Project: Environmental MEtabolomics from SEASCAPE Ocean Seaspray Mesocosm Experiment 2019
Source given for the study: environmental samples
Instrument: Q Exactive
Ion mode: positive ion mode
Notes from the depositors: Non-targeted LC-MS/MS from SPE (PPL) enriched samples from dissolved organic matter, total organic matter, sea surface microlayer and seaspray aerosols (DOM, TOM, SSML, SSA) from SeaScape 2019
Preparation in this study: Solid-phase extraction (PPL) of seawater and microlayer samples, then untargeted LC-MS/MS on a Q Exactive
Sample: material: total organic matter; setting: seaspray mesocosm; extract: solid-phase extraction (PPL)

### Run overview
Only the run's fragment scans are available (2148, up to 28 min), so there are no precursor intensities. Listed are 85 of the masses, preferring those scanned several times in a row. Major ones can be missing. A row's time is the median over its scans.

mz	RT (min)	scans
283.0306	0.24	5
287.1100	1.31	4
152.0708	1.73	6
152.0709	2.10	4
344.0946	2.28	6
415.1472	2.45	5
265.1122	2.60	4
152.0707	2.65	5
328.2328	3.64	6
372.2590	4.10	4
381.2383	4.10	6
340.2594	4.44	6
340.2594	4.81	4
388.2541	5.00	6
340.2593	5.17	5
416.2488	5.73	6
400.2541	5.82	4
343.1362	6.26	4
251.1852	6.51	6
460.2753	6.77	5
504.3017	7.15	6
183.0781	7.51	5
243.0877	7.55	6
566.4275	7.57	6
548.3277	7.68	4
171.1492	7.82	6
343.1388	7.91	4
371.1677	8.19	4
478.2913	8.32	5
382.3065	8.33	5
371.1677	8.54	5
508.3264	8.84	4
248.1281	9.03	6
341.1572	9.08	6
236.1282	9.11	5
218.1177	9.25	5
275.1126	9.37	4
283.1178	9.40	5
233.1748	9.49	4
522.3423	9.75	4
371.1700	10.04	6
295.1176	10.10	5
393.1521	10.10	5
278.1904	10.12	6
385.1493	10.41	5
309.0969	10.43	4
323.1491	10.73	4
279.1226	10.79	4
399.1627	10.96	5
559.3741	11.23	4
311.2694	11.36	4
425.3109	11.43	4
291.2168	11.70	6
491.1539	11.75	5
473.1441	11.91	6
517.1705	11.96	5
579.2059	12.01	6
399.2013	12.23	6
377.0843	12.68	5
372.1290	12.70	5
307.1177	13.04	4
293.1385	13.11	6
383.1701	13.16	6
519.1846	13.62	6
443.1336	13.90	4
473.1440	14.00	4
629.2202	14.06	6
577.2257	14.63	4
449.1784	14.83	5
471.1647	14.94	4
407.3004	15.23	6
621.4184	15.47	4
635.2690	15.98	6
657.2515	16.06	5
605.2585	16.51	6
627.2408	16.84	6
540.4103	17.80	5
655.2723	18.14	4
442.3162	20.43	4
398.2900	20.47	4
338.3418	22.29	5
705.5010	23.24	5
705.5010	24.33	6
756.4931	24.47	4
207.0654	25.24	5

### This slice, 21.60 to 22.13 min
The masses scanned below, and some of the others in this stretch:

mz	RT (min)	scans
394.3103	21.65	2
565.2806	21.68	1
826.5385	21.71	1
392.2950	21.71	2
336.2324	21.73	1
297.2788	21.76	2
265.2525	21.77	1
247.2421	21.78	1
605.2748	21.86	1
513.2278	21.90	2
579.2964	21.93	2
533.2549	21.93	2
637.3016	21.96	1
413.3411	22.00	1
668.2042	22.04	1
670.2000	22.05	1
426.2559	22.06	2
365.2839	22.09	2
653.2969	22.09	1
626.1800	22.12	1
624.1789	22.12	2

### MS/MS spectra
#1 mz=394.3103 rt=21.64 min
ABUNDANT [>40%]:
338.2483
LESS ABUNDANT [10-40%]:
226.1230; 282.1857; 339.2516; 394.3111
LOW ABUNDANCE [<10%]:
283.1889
Ion C27H40NO+, likely [M+H]+ of C27H39NO; structure open. (p = 0.95).
Peak formulas, by exact mass:
m/z 226.1230 C15H16NO+
m/z 282.1857 C19H24NO+
m/z 338.2483 C23H32NO+
m/z 394.3111 C27H40NO+ precursor

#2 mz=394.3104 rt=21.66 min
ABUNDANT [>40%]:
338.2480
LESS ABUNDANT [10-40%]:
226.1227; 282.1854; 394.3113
Ion C27H40NO+, likely [M+H]+ of C27H39NO; structure open. (p = 0.95).
Peak formulas, by exact mass:
m/z 226.1227 C15H16NO+
m/z 282.1854 C19H24NO+
m/z 338.2480 C23H32NO+
m/z 394.3113 C27H40NO+ precursor

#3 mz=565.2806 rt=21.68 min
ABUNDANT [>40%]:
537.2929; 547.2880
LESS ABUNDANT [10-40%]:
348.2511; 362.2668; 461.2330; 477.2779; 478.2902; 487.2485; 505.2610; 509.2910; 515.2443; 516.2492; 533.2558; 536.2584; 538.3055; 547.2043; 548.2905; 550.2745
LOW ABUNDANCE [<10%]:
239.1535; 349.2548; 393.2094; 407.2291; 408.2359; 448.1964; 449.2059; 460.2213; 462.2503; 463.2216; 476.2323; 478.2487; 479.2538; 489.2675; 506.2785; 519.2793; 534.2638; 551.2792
Ion C34H37N4O4+, likely [M+H]+ of C34H36N4O4; structure open.

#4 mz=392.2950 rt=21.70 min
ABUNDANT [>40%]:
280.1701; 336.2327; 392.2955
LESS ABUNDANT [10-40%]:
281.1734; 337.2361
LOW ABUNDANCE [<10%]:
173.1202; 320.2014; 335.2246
Ion C27H38NO+, likely [M+H]+ of C27H37NO; structure open. (p = 0.79).
Peak formulas, by exact mass:
m/z 280.1701 C19H22NO+
m/z 320.2014 C22H26NO+
m/z 336.2327 C23H30NO+
m/z 392.2955 C27H38NO+ precursor

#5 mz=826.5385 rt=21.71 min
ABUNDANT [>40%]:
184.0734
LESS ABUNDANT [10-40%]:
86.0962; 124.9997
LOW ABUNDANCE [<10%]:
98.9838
[M+H]+ of PC 40:10, C48H76NO8P. (p = 0.97).
Peak formulas, by exact mass:
m/z 86.0962 C5H12N+
m/z 98.9838 H4O4P+
m/z 124.9997 C2H6O4P+
m/z 184.0734 C5H15NO4P+

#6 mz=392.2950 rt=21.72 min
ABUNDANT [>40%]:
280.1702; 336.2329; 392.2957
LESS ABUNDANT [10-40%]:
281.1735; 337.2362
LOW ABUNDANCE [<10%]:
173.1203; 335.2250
Ion C27H38NO+, likely [M+H]+ of C27H37NO; structure open. (p = 0.80).
Peak formulas, by exact mass:
m/z 280.1702 C19H22NO+
m/z 336.2329 C23H30NO+
m/z 392.2957 C27H38NO+ precursor

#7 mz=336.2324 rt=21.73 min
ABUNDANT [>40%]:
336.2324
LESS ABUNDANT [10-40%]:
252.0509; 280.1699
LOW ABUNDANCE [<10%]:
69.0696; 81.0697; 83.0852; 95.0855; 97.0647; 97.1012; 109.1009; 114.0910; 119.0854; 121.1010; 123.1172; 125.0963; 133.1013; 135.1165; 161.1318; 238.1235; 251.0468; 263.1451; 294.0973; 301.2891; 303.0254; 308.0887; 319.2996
Ion C23H30NO+, likely [M+H]+ of C23H29NO; structure open. A better scan would help confirm this. (p = 0.72).
Peak formulas, by exact mass:
m/z 69.0696 C5H9+
m/z 81.0697 C6H9+
m/z 83.0852 C6H11+
m/z 95.0855 C7H11+
m/z 97.0647 C6H9O+
m/z 97.1012 C7H13+
m/z 109.1009 C8H13+
m/z 114.0910 C6H12NO+
m/z 119.0854 C9H11+
m/z 121.1010 C9H13+
m/z 123.1172 C9H15+
m/z 125.0963 C8H13O+
m/z 133.1013 C10H13+
m/z 135.1165 C10H15+
m/z 161.1318 C12H17+
m/z 238.1235 C16H16NO+
m/z 280.1699 C19H22NO+
m/z 336.2324 C23H30NO+ precursor

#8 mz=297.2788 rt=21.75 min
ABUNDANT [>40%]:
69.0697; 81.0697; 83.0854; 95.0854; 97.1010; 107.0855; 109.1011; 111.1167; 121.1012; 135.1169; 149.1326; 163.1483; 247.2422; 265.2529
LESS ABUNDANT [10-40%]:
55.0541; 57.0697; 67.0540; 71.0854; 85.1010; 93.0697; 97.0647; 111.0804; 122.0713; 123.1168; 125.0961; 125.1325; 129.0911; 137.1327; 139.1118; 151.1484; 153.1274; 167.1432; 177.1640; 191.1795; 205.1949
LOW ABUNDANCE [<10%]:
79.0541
Tentatively the lipid FA 18:1 methyl ester (C19H36O2, [M+H]+). (p = 0.64).
Peak formulas, by exact mass:
m/z 55.0541 C4H7+
m/z 57.0697 C4H9+
m/z 67.0540 C5H7+
m/z 69.0697 C5H9+
m/z 71.0854 C5H11+
m/z 79.0541 C6H7+
m/z 81.0697 C6H9+
m/z 83.0854 C6H11+
m/z 85.1010 C6H13+
m/z 93.0697 C7H9+
m/z 95.0854 C7H11+
m/z 97.0647 C6H9O+
m/z 97.1010 C7H13+
m/z 107.0855 C8H11+
m/z 109.1011 C8H13+
m/z 111.0804 C7H11O+
m/z 111.1167 C8H15+
m/z 121.1012 C9H13+
m/z 123.1168 C9H15+
m/z 125.0961 C8H13O+
m/z 125.1325 C9H17+
m/z 129.0911 C7H13O2+
m/z 135.1169 C10H15+
m/z 137.1327 C10H17+
m/z 139.1118 C9H15O+
m/z 149.1326 C11H17+
m/z 151.1484 C11H19+
m/z 153.1274 C10H17O+
m/z 163.1483 C12H19+
m/z 167.1432 C11H19O+
m/z 247.2422 C18H31+
m/z 265.2529 C18H33O+

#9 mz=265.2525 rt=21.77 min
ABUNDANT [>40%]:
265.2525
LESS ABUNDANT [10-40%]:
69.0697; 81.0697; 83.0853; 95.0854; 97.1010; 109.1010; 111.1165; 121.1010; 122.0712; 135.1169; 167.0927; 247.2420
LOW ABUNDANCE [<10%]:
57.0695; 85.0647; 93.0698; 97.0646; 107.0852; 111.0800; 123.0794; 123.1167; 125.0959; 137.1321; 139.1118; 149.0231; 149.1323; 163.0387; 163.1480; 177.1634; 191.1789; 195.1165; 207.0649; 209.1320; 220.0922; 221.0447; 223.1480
The ion is C18H33O+. (p = 1.00).
Peak formulas, by exact mass:
m/z 57.0695 C4H9+
m/z 69.0697 C5H9+
m/z 81.0697 C6H9+
m/z 83.0853 C6H11+
m/z 85.0647 C5H9O+
m/z 93.0698 C7H9+
m/z 95.0854 C7H11+
m/z 97.0646 C6H9O+
m/z 97.1010 C7H13+
m/z 107.0852 C8H11+
m/z 109.1010 C8H13+
m/z 111.0800 C7H11O+
m/z 111.1165 C8H15+
m/z 121.1010 C9H13+
m/z 123.0794 C8H11O+
m/z 123.1167 C9H15+
m/z 125.0959 C8H13O+
m/z 135.1169 C10H15+
m/z 137.1321 C10H17+
m/z 139.1118 C9H15O+
m/z 149.1323 C11H17+
m/z 163.1480 C12H19+
m/z 177.1634 C13H21+
m/z 191.1789 C14H23+
m/z 247.2420 C18H31+
m/z 265.2525 C18H33O+ precursor

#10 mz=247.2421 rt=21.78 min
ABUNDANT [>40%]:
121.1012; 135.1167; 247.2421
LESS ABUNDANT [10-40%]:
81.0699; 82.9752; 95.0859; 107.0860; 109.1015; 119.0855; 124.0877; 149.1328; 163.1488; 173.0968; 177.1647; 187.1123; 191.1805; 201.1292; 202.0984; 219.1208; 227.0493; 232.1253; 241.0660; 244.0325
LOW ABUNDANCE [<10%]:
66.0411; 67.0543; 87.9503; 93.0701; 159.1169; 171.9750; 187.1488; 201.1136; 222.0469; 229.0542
The ion is C18H31+.

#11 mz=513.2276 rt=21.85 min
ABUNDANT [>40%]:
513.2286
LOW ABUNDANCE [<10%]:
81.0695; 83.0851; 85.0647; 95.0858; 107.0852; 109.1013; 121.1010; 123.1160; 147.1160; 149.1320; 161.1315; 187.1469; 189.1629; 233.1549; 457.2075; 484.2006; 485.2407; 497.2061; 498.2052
Fragments with one fitting formula: 149.1320 C11H17+, 121.1010 C9H13+, 109.1013 C8H13+, 107.0852 C8H11+, 95.0858 C7H11+, 85.0647 C5H9O+, 83.0851 C6H11+, 81.0695 C6H9+.

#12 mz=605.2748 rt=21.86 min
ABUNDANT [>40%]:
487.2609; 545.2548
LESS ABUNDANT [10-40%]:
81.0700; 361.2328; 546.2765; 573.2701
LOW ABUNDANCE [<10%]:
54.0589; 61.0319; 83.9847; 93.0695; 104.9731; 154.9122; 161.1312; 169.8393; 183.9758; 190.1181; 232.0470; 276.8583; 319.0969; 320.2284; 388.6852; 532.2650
Losses from the precursor: C2H4O2 to 545.2548. Fragments with one fitting formula: 93.0695 C7H9+, 81.0700 C6H9+.

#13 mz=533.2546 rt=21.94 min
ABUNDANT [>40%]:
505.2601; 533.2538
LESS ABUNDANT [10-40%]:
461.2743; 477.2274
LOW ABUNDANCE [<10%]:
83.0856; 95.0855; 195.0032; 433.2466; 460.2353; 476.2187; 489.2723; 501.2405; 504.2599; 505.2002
Ion C33H33N4O3+, likely [M+H]+ of C33H32N4O3; structure open. (p = 0.76).
Peak formulas, by exact mass:
m/z 83.0856 C6H11+
m/z 95.0855 C7H11+
m/z 477.2274 C30H29N4O2+
m/z 505.2601 C32H33N4O2+
m/z 533.2538 C33H33N4O3+ precursor

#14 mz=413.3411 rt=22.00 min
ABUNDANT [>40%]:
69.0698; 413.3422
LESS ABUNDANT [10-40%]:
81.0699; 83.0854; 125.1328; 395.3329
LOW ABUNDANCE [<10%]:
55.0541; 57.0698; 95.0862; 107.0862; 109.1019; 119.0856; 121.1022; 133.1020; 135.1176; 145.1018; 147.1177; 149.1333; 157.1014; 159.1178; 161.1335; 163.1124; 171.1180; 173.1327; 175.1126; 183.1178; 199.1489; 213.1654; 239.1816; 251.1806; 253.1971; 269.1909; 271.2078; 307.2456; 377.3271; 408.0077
Ion C28H45O2+, likely [M+H]+ of C28H44O2; structure open. (p = 0.72).
Peak formulas, by exact mass:
m/z 55.0541 C4H7+
m/z 57.0698 C4H9+
m/z 69.0698 C5H9+
m/z 81.0699 C6H9+
m/z 83.0854 C6H11+
m/z 95.0862 C7H11+
m/z 107.0862 C8H11+
m/z 109.1019 C8H13+
m/z 119.0856 C9H11+
m/z 125.1328 C9H17+
m/z 133.1020 C10H13+
m/z 135.1176 C10H15+
m/z 145.1018 C11H13+
m/z 147.1177 C11H15+
m/z 149.1333 C11H17+
m/z 157.1014 C12H13+
m/z 159.1178 C12H15+
m/z 163.1124 C11H15O+
m/z 173.1327 C13H17+
m/z 175.1126 C12H15O+
m/z 199.1489 C15H19+
m/z 269.1909 C19H25O+
m/z 413.3422 C28H45O2+ precursor
Structure candidates for C28H44O2 [M+H]+, most likely first:
1alpha-hydroxyvitamin D2, C=C1C(=CC=C2CCCC3(C)C2CCC3C(C)C=CC(C)C(C)C)CC(O)CC1O 0.11
5,6-Epoxyergosterol, CC(C)C(C)C=CC(C)C1CCC2C3=CC4OC45CC(O)CCC5(C)C3CCC21C 0.05
not listed 0.84

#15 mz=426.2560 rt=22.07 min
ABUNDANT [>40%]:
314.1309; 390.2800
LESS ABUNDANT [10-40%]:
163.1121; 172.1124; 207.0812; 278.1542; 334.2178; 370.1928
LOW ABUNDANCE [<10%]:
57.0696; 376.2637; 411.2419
Losses from the precursor: HCl to 390.2800, C4H8 to 370.1928. Candidate ion formulas, none certain: C27H37ClNO+, score 0.56. The first would be C27H36ClNO as [M+H]+. Under C27H37ClNO+: peaks explained: 390.2800 C27H36NO+, 376.2637 C26H34NO+, 370.1928 C23H29ClNO+, 314.1309 C19H21ClNO+, 278.1542 C19H20NO+, 207.0812 C15H11O+, 172.1124 C12H14N+, 163.1121 C11H15O+, 57.0696 C4H9+.

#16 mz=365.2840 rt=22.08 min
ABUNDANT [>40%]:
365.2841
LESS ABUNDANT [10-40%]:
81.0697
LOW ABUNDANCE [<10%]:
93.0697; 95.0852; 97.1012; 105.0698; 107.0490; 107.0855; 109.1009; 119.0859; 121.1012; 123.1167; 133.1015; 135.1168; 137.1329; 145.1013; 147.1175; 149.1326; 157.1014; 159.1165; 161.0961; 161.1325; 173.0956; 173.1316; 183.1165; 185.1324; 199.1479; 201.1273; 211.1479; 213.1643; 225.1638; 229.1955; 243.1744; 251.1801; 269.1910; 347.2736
Ion formula probably C26H37O+. (p = 0.82).
Peak formulas, by exact mass:
m/z 81.0697 C6H9+
m/z 93.0697 C7H9+
m/z 95.0852 C7H11+
m/z 97.1012 C7H13+
m/z 105.0698 C8H9+
m/z 107.0490 C7H7O+
m/z 107.0855 C8H11+
m/z 109.1009 C8H13+
m/z 119.0859 C9H11+
m/z 121.1012 C9H13+
m/z 123.1167 C9H15+
m/z 133.1015 C10H13+
m/z 135.1168 C10H15+
m/z 137.1329 C10H17+
m/z 145.1013 C11H13+
m/z 147.1175 C11H15+
m/z 149.1326 C11H17+
m/z 157.1014 C12H13+
m/z 159.1165 C12H15+
m/z 161.0961 C11H13O+
m/z 161.1325 C12H17+
m/z 173.0956 C12H13O+
m/z 173.1316 C13H17+
m/z 183.1165 C14H15+
m/z 185.1324 C14H17+
m/z 199.1479 C15H19+
m/z 201.1273 C14H17O+
m/z 211.1479 C16H19+
m/z 213.1643 C16H21+
m/z 225.1638 C17H21+
m/z 229.1955 C17H25+
m/z 243.1744 C17H23O+
m/z 251.1801 C19H23+
m/z 347.2736 C26H35+
m/z 365.2841 C26H37O+ precursor

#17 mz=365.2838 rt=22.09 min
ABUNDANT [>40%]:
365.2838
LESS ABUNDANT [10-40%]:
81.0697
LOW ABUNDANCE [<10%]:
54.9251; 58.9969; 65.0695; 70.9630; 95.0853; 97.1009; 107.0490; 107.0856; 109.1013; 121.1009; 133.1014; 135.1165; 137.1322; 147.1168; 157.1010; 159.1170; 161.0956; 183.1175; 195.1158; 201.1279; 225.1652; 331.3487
Ion formula probably C26H37O+. (p = 0.79).
Peak formulas, by exact mass:
m/z 81.0697 C6H9+
m/z 95.0853 C7H11+
m/z 97.1009 C7H13+
m/z 107.0490 C7H7O+
m/z 107.0856 C8H11+
m/z 109.1013 C8H13+
m/z 121.1009 C9H13+
m/z 133.1014 C10H13+
m/z 135.1165 C10H15+
m/z 137.1322 C10H17+
m/z 147.1168 C11H15+
m/z 157.1010 C12H13+
m/z 159.1170 C12H15+
m/z 161.0956 C11H13O+
m/z 183.1175 C14H15+
m/z 195.1158 C15H15+
m/z 201.1279 C14H17O+
m/z 365.2838 C26H37O+ precursor
Structure candidates, most likely first:
Inecalcitol, CC(CC#CC(C)(C)O)C1CCC2C(=CC=C3CC(O)CC(O)C3)CCCC21C as [M+H-2H2O]+ 0.22
C=C1C(=CC=C2CCCC3(C)C2CCC3C(C)C#CC=O)CC(C)CC1C as [M+H]+ 0.07
not listed 0.71

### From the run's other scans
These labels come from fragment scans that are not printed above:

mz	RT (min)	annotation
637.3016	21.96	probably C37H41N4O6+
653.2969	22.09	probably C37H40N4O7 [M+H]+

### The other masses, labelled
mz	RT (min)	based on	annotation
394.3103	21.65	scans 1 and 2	probably C27H39NO [M+H]+
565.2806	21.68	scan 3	probably C34H36N4O4 [M+H]+
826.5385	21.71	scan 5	PC 40:10, C48H76NO8P [M+H]+
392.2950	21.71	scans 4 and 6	probably C27H37NO [M+H]+
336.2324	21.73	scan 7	probably C23H29NO [M+H]+
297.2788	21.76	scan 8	tentatively FA 18:1 methyl ester, C19H36O2 [M+H]+
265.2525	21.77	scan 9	C18H33O+
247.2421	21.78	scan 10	probably C18H31+
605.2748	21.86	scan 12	unknown
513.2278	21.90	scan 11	unknown
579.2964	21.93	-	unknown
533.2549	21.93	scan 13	probably C33H32N4O3 [M+H]+
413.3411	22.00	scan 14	probably C28H44O2 [M+H]+
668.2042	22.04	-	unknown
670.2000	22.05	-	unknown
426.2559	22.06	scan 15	unknown
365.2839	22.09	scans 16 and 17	tentatively C26H37O+
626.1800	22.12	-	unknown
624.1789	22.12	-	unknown